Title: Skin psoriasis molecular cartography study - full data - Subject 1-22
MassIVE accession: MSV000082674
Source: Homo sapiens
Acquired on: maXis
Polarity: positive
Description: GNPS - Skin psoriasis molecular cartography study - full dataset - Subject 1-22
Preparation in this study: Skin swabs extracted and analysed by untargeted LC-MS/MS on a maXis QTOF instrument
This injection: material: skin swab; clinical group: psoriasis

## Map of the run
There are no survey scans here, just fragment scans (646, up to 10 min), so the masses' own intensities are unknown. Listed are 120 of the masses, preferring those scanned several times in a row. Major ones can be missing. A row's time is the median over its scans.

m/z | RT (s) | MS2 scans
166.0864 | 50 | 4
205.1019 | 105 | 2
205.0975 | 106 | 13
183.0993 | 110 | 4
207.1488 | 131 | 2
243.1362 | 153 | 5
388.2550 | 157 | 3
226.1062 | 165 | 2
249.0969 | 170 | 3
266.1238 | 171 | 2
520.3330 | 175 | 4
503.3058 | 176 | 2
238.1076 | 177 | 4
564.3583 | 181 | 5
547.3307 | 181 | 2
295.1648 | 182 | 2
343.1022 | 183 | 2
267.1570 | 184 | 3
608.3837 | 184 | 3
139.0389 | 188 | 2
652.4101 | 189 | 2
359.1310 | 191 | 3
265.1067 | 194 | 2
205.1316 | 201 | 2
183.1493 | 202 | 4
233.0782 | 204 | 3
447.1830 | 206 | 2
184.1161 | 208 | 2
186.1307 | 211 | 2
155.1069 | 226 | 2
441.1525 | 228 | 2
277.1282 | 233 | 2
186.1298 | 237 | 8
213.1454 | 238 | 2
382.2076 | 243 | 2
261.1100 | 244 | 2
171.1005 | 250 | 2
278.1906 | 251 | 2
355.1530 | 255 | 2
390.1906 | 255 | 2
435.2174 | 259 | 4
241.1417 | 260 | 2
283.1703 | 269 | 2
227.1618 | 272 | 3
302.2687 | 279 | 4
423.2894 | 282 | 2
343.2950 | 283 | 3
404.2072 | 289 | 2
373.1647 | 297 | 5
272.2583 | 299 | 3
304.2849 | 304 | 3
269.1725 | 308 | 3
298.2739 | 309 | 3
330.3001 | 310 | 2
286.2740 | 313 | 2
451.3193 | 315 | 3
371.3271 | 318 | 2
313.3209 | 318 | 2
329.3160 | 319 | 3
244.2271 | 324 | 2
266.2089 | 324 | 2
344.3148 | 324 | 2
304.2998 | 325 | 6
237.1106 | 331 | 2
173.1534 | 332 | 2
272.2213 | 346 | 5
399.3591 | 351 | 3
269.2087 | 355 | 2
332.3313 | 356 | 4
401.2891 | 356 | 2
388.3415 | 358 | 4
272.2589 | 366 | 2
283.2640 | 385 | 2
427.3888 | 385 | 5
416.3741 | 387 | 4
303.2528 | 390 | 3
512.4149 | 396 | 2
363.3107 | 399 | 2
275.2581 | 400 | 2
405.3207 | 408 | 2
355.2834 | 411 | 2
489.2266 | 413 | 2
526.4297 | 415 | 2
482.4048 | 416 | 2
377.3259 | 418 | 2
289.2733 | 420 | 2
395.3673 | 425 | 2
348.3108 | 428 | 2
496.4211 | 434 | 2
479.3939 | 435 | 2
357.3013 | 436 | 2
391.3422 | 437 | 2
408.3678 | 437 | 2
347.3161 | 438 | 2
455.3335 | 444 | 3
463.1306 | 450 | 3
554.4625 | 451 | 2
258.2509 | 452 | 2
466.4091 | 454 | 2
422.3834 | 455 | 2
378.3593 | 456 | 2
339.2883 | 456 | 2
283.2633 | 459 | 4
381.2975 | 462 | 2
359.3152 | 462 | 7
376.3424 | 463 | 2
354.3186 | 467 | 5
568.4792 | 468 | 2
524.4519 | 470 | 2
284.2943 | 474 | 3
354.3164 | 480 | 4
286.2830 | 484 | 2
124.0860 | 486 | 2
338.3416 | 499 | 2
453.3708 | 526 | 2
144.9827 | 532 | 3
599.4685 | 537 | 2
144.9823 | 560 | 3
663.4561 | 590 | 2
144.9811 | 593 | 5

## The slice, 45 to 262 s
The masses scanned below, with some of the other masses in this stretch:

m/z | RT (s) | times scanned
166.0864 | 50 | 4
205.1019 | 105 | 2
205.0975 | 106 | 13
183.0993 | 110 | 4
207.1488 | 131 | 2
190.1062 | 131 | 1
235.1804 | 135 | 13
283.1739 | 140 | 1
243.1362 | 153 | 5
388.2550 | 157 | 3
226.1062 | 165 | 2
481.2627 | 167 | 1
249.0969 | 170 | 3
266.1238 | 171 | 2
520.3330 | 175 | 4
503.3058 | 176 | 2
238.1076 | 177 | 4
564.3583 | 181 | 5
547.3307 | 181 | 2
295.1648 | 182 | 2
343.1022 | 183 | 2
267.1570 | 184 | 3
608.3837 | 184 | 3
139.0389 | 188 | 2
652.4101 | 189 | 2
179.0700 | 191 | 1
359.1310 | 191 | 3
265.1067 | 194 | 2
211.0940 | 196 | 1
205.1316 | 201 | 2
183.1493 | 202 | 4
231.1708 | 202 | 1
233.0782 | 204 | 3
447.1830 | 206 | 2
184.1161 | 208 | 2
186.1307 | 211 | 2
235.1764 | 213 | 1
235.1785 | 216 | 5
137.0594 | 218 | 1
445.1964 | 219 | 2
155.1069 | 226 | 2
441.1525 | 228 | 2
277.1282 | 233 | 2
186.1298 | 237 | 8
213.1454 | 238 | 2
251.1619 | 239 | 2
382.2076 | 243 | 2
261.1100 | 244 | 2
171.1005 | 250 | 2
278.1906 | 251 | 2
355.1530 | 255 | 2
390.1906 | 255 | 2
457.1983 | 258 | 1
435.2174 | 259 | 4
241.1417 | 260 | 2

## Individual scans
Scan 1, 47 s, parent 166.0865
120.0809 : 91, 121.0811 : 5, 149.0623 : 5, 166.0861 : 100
Phenylalanine, NC(Cc1ccccc1)C(=O)O; C9H11NO2, [M+H]+. No standard was run. Likely class: Carboxylic acids and derivatives.
Peak formulas, by exact mass:
166.0861 C9H12NO2+ precursor
120.0809 C8H10N+ phenylalanine immonium
Candidates for C9H11NO2 [M+H]+, with the chance of each:
93% Phenylalanine, NC(Cc1ccccc1)C(=O)O
7% something else

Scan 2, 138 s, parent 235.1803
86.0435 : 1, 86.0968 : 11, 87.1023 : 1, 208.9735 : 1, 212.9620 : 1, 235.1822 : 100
C14H23N2O+; most likely C14H22N2O as [M+H]+. No structure assigned.
Peak formulas, by exact mass:
235.1822 C14H23N2O+ precursor
86.0968 C5H12N+

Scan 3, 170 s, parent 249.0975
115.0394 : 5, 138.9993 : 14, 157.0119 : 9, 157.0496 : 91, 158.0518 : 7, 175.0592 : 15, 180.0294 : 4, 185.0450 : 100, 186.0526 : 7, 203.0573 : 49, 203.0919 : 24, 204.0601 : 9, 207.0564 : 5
C10H17O7+; most likely C10H16O7 as [M+H]+. No structure assigned. Likely class: Carboxylic acids and derivatives.
Peak formulas, by exact mass:
203.0919 C9H15O5+ (CH2O2 lost)
185.0450 C8H9O5+
175.0592 C7H11O5+ (C3H6O2 lost)
157.0496 C7H9O4+ (C3H8O3 lost)
115.0394 C5H7O3+
Candidates for C10H16O7 [M+H]+, with the chance of each:
24% CCOC(=O)CC(O)(CC(=O)OCC)C(=O)O
13% 5-ethoxy-3-ethoxycarbonyl-3-hydroxy-5-oxopentanoic acid, CCOC(=O)CC(O)(CC(=O)O)C(=O)OCC
4% 2-ethoxy-2-(2-ethoxy-2-oxoethyl)butanedioic acid, CCOC(=O)CC(CC(=O)O)(OCC)C(=O)O
59% something else

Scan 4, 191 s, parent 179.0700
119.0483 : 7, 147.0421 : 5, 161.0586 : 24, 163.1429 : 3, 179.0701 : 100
C10H11O3+; most likely C10H10O3 as [M+H]+. No structure assigned.
Peak formulas, by exact mass:
179.0701 C10H11O3+ precursor
161.0586 C10H9O2+ (H2O lost)
119.0483 C8H7O+ (C2H4O2 lost)

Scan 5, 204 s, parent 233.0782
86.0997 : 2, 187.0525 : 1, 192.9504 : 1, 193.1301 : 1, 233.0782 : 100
Tentative composition C11H14NaO4+. This scan alone may not settle the call.

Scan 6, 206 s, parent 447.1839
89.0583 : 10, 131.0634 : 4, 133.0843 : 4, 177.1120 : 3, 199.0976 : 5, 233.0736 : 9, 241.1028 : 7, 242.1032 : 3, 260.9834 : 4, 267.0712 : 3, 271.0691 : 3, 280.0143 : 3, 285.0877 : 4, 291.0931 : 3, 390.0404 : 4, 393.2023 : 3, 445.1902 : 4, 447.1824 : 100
Tentative composition C20H31O11+. This scan alone may not settle the call.

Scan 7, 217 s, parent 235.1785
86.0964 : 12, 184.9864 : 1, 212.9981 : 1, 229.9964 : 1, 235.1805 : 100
Tentative composition C14H23N2O+. This scan alone may not settle the call.
Peak formulas, by exact mass:
235.1805 C14H23N2O+ precursor
86.0964 C5H12N+

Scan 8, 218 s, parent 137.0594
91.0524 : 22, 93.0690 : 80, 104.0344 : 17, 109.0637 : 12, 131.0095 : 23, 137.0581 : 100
C8H9O2+; most likely C8H8O2 as [M+H]+. No structure assigned.
Peak formulas, by exact mass:
137.0581 C8H9O2+ precursor
109.0637 C7H9O+ (CO lost)
93.0690 C7H9+ (CO2 lost)
Candidates for C8H8O2 [M+H]+, with the chance of each:
28% 4,5-dihydro-3H-1-benzofuran-2-one, O=C1CC2=C(C=CCC2)O1
13% 6,7-dihydro-3H-1-benzofuran-2-one, O=C1CC2=C(CCC=C2)O1
10% o-Toluic acid, Cc1ccccc1C(=O)O
49% something else

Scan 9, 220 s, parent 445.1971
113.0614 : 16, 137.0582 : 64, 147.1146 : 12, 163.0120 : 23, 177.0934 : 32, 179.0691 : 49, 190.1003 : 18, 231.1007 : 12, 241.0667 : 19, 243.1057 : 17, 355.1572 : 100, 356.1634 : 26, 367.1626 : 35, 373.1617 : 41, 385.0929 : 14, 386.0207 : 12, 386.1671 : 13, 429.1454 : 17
Tentative composition C23H29N2O7+. This scan alone may not settle the call.

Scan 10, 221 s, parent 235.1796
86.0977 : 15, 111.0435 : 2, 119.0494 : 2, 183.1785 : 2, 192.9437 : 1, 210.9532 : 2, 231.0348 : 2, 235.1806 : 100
The ion is C14H23N2O+. This scan alone may not settle the call.

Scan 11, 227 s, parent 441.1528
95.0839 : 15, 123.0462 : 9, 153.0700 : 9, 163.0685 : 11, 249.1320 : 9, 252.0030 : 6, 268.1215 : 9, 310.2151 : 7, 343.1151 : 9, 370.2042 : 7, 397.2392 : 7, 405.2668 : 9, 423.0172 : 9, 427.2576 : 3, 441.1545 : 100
Tentative composition C22H26NaO8+. This scan alone may not settle the call.

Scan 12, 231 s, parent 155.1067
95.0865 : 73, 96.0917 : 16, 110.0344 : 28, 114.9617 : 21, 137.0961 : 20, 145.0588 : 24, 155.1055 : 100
C9H15O2+; most likely C9H14O2 as [M+H]+. No structure assigned. Likely class: Lactones. This scan alone may not settle the call.
Peak formulas, by exact mass:
155.1055 C9H15O2+ precursor
137.0961 C9H13O+ (H2O lost)
95.0865 C7H11+ (C2H4O2 lost)
Candidates for C9H14O2 [M+H]+, with the chance of each:
27% Octahydrocoumarin, trans-(-)-, O=C1CCC2CCCCC2O1
15% 5-pent-1-enyloxolan-2-one, CCCC=CC1CCC(=O)O1
4% 5-(3-methylbut-1-enyl)oxolan-2-one, CC(C)C=CC1CCC(=O)O1
54% something else

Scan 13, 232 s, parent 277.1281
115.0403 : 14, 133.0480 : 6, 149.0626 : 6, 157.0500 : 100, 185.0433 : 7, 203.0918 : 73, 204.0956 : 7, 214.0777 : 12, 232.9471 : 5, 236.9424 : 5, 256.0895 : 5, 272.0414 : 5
Tentatively Triethyl citrate, CCOC(=O)CC(O)(CC(=O)OCC)C(=O)OCC (C12H20O7, [M+H]+). Likely class: Carboxylic acids and derivatives. This scan alone may not settle the call.
Peak formulas, by exact mass:
203.0918 C9H15O5+ (C3H6O2 lost)
157.0500 C7H9O4+
Candidates for C12H20O7 [M+H]+, with the chance of each:
66% Triethyl citrate, CCOC(=O)CC(O)(CC(=O)OCC)C(=O)OCC
34% something else

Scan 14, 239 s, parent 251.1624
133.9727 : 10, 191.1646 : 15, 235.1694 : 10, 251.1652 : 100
Tentative composition C15H23O3+. This scan alone may not settle the call.

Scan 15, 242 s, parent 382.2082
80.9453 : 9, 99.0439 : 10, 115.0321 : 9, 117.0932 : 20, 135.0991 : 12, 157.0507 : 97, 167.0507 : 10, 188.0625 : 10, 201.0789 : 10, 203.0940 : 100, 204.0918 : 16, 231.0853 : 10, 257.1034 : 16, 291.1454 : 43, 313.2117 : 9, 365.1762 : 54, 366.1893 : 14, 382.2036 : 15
The ion is C16H32NO9+. This scan alone may not settle the call.

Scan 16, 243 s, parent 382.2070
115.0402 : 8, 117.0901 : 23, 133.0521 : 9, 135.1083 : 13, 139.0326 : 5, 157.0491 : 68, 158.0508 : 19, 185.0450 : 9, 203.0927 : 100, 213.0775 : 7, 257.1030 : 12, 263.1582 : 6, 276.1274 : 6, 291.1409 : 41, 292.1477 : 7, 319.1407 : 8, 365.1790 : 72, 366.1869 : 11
C16H32NO9+; most likely C16H28O9 as [M+NH4]+. No structure assigned.
Peak formulas, by exact mass:
365.1790 C16H29O9+ (NH3 lost)
319.1407 C14H23O8+
203.0927 C9H15O5+
185.0450 C8H9O5+
157.0491 C7H9O4+
117.0901 C6H13O2+

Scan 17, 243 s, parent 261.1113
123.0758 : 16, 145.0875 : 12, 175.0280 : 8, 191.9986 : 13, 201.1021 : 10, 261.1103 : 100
Tentative composition C13H18NaO4+. This scan alone may not settle the call.

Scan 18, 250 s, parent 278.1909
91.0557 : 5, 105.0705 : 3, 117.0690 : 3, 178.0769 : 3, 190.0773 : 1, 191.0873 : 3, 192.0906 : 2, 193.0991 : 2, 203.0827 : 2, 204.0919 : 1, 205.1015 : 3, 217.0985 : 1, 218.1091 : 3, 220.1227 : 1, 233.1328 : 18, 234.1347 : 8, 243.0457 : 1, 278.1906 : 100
The ion is C20H24N+. This scan alone may not settle the call.
Peak formulas, by exact mass:
278.1906 C20H24N+ precursor
233.1328 C18H17+ (C2H7N lost)
218.1091 C17H14+•
205.1015 C16H13+ (C4H11N lost)
178.0769 C14H10+•
117.0690 C9H9+
105.0705 C8H9+

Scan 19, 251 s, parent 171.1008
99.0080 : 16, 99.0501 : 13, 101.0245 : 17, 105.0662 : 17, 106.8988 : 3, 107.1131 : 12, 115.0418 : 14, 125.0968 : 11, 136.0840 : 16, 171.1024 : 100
C9H15O3+; most likely C9H14O3 as [M+H]+. No structure assigned.

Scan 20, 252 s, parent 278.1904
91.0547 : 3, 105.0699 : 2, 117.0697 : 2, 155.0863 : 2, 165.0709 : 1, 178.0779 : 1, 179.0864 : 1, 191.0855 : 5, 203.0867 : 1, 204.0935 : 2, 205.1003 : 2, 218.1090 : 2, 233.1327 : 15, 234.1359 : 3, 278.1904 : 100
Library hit: Amitriptyline; C20H23N; [M+H]+; CN(C)CCC=C1c2ccccc2CCc2ccccc21. Regioisomers cannot be ruled out by MS2.
Peak formulas, by exact mass:
278.1904 C20H24N+ precursor
233.1327 C18H17+ (C2H7N lost)
218.1090 C17H14+•
205.1003 C16H13+ (*C=C1c2ccccc2CCc2ccccc21)
204.0935 C16H12+•
191.0855 C15H11+ (C5H13N lost)
179.0864 C14H11+ (C6H13N lost)
155.0863 C12H11+
117.0697 C9H9+
105.0699 C8H9+
91.0547 C7H7+ benzyl/tropylium

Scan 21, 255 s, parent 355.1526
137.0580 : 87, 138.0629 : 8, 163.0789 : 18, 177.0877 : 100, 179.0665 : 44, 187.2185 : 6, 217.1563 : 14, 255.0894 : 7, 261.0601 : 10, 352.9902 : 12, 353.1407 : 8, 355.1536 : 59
The ion is C21H23O5+. This scan alone may not settle the call. Some main peaks are unassigned, so the spectrum may be mixed.

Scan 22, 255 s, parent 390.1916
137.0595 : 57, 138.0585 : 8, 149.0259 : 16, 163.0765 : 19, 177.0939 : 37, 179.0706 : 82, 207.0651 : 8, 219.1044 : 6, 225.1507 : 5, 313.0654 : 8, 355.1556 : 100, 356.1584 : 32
Tentatively Tetrahydrocurcumin, COc1cc(CCC(=O)CC(=O)CCc2ccc(O)c(OC)c2)ccc1O (C21H24O6, [M+NH4]+). Likely class: Diarylheptanoids.
Peak formulas, by exact mass:
355.1556 C21H23O5+ (H2O + NH3 lost)
207.0651 C11H11O4+
179.0706 C10H11O3+
163.0765 C10H11O2+
137.0595 C8H9O2+
Candidates for C21H24O6 [M+NH4]+, with the chance of each:
64% Tetrahydrocurcumin, COc1cc(CCC(=O)CC(=O)CCc2ccc(O)c(OC)c2)ccc1O
13% COc1ccc(CCC(=O)CC(=O)CCc2ccc(O)c(OC)c2)cc1O
9% 1,7-bis(3-hydroxy-4-methoxyphenyl)heptane-3,5-dione, COc1ccc(CCC(=O)CC(=O)CCc2ccc(OC)c(O)c2)cc1O
3% COc1cc(CCC(=O)CC(=O)CCc2ccc(O)c(CO)c2)ccc1O
11% something else

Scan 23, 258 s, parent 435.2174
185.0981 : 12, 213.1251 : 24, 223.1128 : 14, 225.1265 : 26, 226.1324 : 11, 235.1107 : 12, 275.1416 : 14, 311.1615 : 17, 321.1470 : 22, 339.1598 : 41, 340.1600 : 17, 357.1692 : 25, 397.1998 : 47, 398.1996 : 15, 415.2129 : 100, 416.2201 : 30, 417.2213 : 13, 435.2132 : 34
Tentatively Triamcinolone acetonide, CC1(C)OC2CC3C4CCC5=CC(=O)C=CC5(C)C4(F)C(O)CC3(C)C2(C(=O)CO)O1 (C24H31FO6, [M+H]+). Likely class: Steroids and steroid derivatives.
Peak formulas, by exact mass:
435.2132 C24H32FO6+ precursor
416.2201 C24H32O6+•
415.2129 C24H31O6+ (HF lost)
311.1615 C20H23O3+
235.1107 C17H15O+
225.1265 C16H17O+
185.0981 C10H14FO2+
Candidates for C24H31FO6 [M+H]+, with the chance of each:
69% Triamcinolone acetonide, CC1(C)OC2CC3C4CCC5=CC(=O)C=CC5(C)C4(F)C(O)CC3(C)C2(C(=O)CO)O1
31% something else

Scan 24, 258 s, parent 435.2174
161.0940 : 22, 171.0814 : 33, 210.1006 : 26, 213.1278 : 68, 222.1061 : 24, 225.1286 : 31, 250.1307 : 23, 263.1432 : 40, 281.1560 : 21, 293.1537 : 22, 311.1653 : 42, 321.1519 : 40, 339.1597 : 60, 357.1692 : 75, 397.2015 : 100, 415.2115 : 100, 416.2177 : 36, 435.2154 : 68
Tentatively Triamcinolone acetonide, CC1(C)OC2CC3C4CCC5=CC(=O)C=CC5(C)C4(F)C(O)CC3(C)C2(C(=O)CO)O1 (C24H31FO6, [M+H]+). Likely class: Steroids and steroid derivatives.
Peak formulas, by exact mass:
435.2154 C24H32FO6+ precursor
415.2115 C24H31O6+ (HF lost)
293.1537 C17H22FO3+
281.1560 C16H22FO3+
263.1432 C16H20FO2+
222.1061 C13H15FO2+•
Candidates for C24H31FO6 [M+H]+, with the chance of each:
69% Triamcinolone acetonide, CC1(C)OC2CC3C4CCC5=CC(=O)C=CC5(C)C4(F)C(O)CC3(C)C2(C(=O)CO)O1
31% something else

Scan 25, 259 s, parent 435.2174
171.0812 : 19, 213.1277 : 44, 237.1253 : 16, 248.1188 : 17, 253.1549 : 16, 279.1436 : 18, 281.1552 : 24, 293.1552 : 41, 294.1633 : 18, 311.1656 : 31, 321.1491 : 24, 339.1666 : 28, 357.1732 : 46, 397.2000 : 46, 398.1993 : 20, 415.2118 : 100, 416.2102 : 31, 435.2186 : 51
Tentatively Triamcinolone acetonide, CC1(C)OC2CC3C4CCC5=CC(=O)C=CC5(C)C4(F)C(O)CC3(C)C2(C(=O)CO)O1 (C24H31FO6, [M+H]+). Likely class: Steroids and steroid derivatives.
Peak formulas, by exact mass:
435.2186 C24H32FO6+ precursor
415.2118 C24H31O6+ (HF lost)
357.1732 C18H26FO6+ (C6H6 lost)
293.1552 C17H22FO3+
248.1188 C15H17FO2+•
237.1253 C17H17O+
Candidates for C24H31FO6 [M+H]+, with the chance of each:
67% Triamcinolone acetonide, CC1(C)OC2CC3C4CCC5=CC(=O)C=CC5(C)C4(F)C(O)CC3(C)C2(C(=O)CO)O1
33% something else

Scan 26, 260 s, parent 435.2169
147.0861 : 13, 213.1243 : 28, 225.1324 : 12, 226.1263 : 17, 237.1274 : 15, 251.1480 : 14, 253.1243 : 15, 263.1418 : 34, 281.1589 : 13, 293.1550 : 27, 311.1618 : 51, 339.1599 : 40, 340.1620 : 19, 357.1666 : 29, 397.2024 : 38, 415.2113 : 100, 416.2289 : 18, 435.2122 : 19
[M+H]+ of C24H31FO6. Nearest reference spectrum Triamcinolone acetonide, CC1(C)OC2CC3C4CCC5=CC(=O)C=CC5(C)C4(F)C(O)CC3(C)C2(C(=O)CO)O1; the fit is partial, so an isomer is as likely. The isomer CC1(C)OC2CC3C4CC=C5CC(=O)C=CC5(C)C4(F)C(O)CC3(C)C2(C(=O)CO)O1 fits about as well. Class: Lipids and lipid-like molecules / Steroids and steroid derivatives.
Peak formulas, by exact mass:
435.2122 C24H32FO6+ precursor
415.2113 C24H31O6+ (HF lost)
357.1666 C21H25O5+ (C3H7FO lost)
311.1618 C20H23O3+
293.1550 C17H22FO3+
253.1243 C14H18FO3+
225.1324 C9H21O6+

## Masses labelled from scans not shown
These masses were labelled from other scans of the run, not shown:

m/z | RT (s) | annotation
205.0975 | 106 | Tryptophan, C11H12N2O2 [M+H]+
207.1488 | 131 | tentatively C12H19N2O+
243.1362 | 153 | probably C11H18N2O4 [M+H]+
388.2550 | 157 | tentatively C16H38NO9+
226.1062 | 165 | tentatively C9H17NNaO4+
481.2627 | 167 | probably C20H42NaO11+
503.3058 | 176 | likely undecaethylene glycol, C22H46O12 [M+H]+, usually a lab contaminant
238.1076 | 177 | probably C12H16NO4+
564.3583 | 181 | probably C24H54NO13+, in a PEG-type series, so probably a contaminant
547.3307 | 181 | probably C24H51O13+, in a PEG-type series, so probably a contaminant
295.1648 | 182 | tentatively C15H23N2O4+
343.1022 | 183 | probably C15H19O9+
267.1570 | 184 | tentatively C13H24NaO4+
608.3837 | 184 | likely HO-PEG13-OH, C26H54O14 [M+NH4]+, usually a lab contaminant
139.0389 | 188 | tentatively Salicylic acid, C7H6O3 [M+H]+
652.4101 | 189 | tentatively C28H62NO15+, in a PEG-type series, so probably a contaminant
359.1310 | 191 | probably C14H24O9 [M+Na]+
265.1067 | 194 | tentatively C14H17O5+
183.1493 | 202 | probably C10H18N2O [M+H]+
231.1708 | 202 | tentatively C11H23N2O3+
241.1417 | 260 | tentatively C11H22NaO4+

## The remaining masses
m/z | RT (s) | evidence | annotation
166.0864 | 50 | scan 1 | Phenylalanine, C9H11NO2 [M+H]+
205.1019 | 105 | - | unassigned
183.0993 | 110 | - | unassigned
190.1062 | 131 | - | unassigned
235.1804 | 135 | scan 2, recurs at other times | probably C14H22N2O [M+H]+ (perhaps background, or a peak's tail)
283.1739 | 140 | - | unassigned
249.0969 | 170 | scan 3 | probably C10H16O7 [M+H]+
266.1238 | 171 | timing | probably [M+NH4]+ of the molecule that gives 249.0969 (C10H16O7)
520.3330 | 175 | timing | probably [M+NH4]+ of the molecule that gives 503.3058 (likely undecaethylene glycol), usually a lab contaminant
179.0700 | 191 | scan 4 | probably C10H10O3 [M+H]+
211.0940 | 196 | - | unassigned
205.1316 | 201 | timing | probably [M+Na]+ of the molecule that gives 183.1493 (C10H18N2O)
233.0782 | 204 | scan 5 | tentatively C11H14NaO4+
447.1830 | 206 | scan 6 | tentatively C20H31O11+
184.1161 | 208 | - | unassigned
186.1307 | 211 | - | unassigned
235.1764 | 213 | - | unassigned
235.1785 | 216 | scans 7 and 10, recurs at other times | tentatively C14H23N2O+ (perhaps background, or a peak's tail)
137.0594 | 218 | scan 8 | probably C8H8O2 [M+H]+
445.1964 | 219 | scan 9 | tentatively C23H29N2O7+
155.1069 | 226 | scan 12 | probably C9H14O2 [M+H]+
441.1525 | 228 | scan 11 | tentatively C22H26NaO8+
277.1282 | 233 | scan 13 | tentatively Triethyl citrate, C12H20O7 [M+H]+, usually a lab contaminant
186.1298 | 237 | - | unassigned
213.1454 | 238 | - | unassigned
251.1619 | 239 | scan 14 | tentatively C15H23O3+
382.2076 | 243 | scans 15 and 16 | probably C16H28O9 [M+NH4]+
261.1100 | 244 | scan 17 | tentatively C13H18NaO4+
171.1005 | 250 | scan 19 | probably C9H14O3 [M+H]+
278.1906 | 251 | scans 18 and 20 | putatively Amitriptyline, C20H23N [M+H]+
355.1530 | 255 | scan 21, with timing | probably [M+H-H2O]+ of the molecule that gives 390.1906 (tentatively Tetrahydrocurcumin)
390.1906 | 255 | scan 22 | tentatively Tetrahydrocurcumin, C21H24O6 [M+NH4]+
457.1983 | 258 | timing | probably [M+Na]+ of the molecule that gives 435.2174 (tentatively Triamcinolone acetonide)
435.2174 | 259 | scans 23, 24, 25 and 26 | tentatively Triamcinolone acetonide, C24H31FO6 [M+H]+

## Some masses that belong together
- At 170 s, 2 masses probably come from one molecule, C10H16O7: 249.0969 [M+H]+ and 266.1238 [M+NH4]+.
- At 176 s, 2 masses probably come from one molecule, likely undecaethylene glycol (C22H46O12), usually a lab contaminant: 503.3058 [M+H]+ and 520.3330 [M+NH4]+.
- At 202 s, 2 masses probably come from one molecule, C10H18N2O: 183.1493 [M+H]+ and 205.1316 [M+Na]+.
- At 255 s, 2 masses probably come from one molecule, tentatively Tetrahydrocurcumin (C21H24O6): 390.1906 [M+NH4]+ and 355.1530 [M+H-H2O]+.
- At 259 s, 2 masses probably come from one molecule, tentatively Triamcinolone acetonide (C24H31FO6): 435.2174 [M+H]+ and 457.1983 [M+Na]+.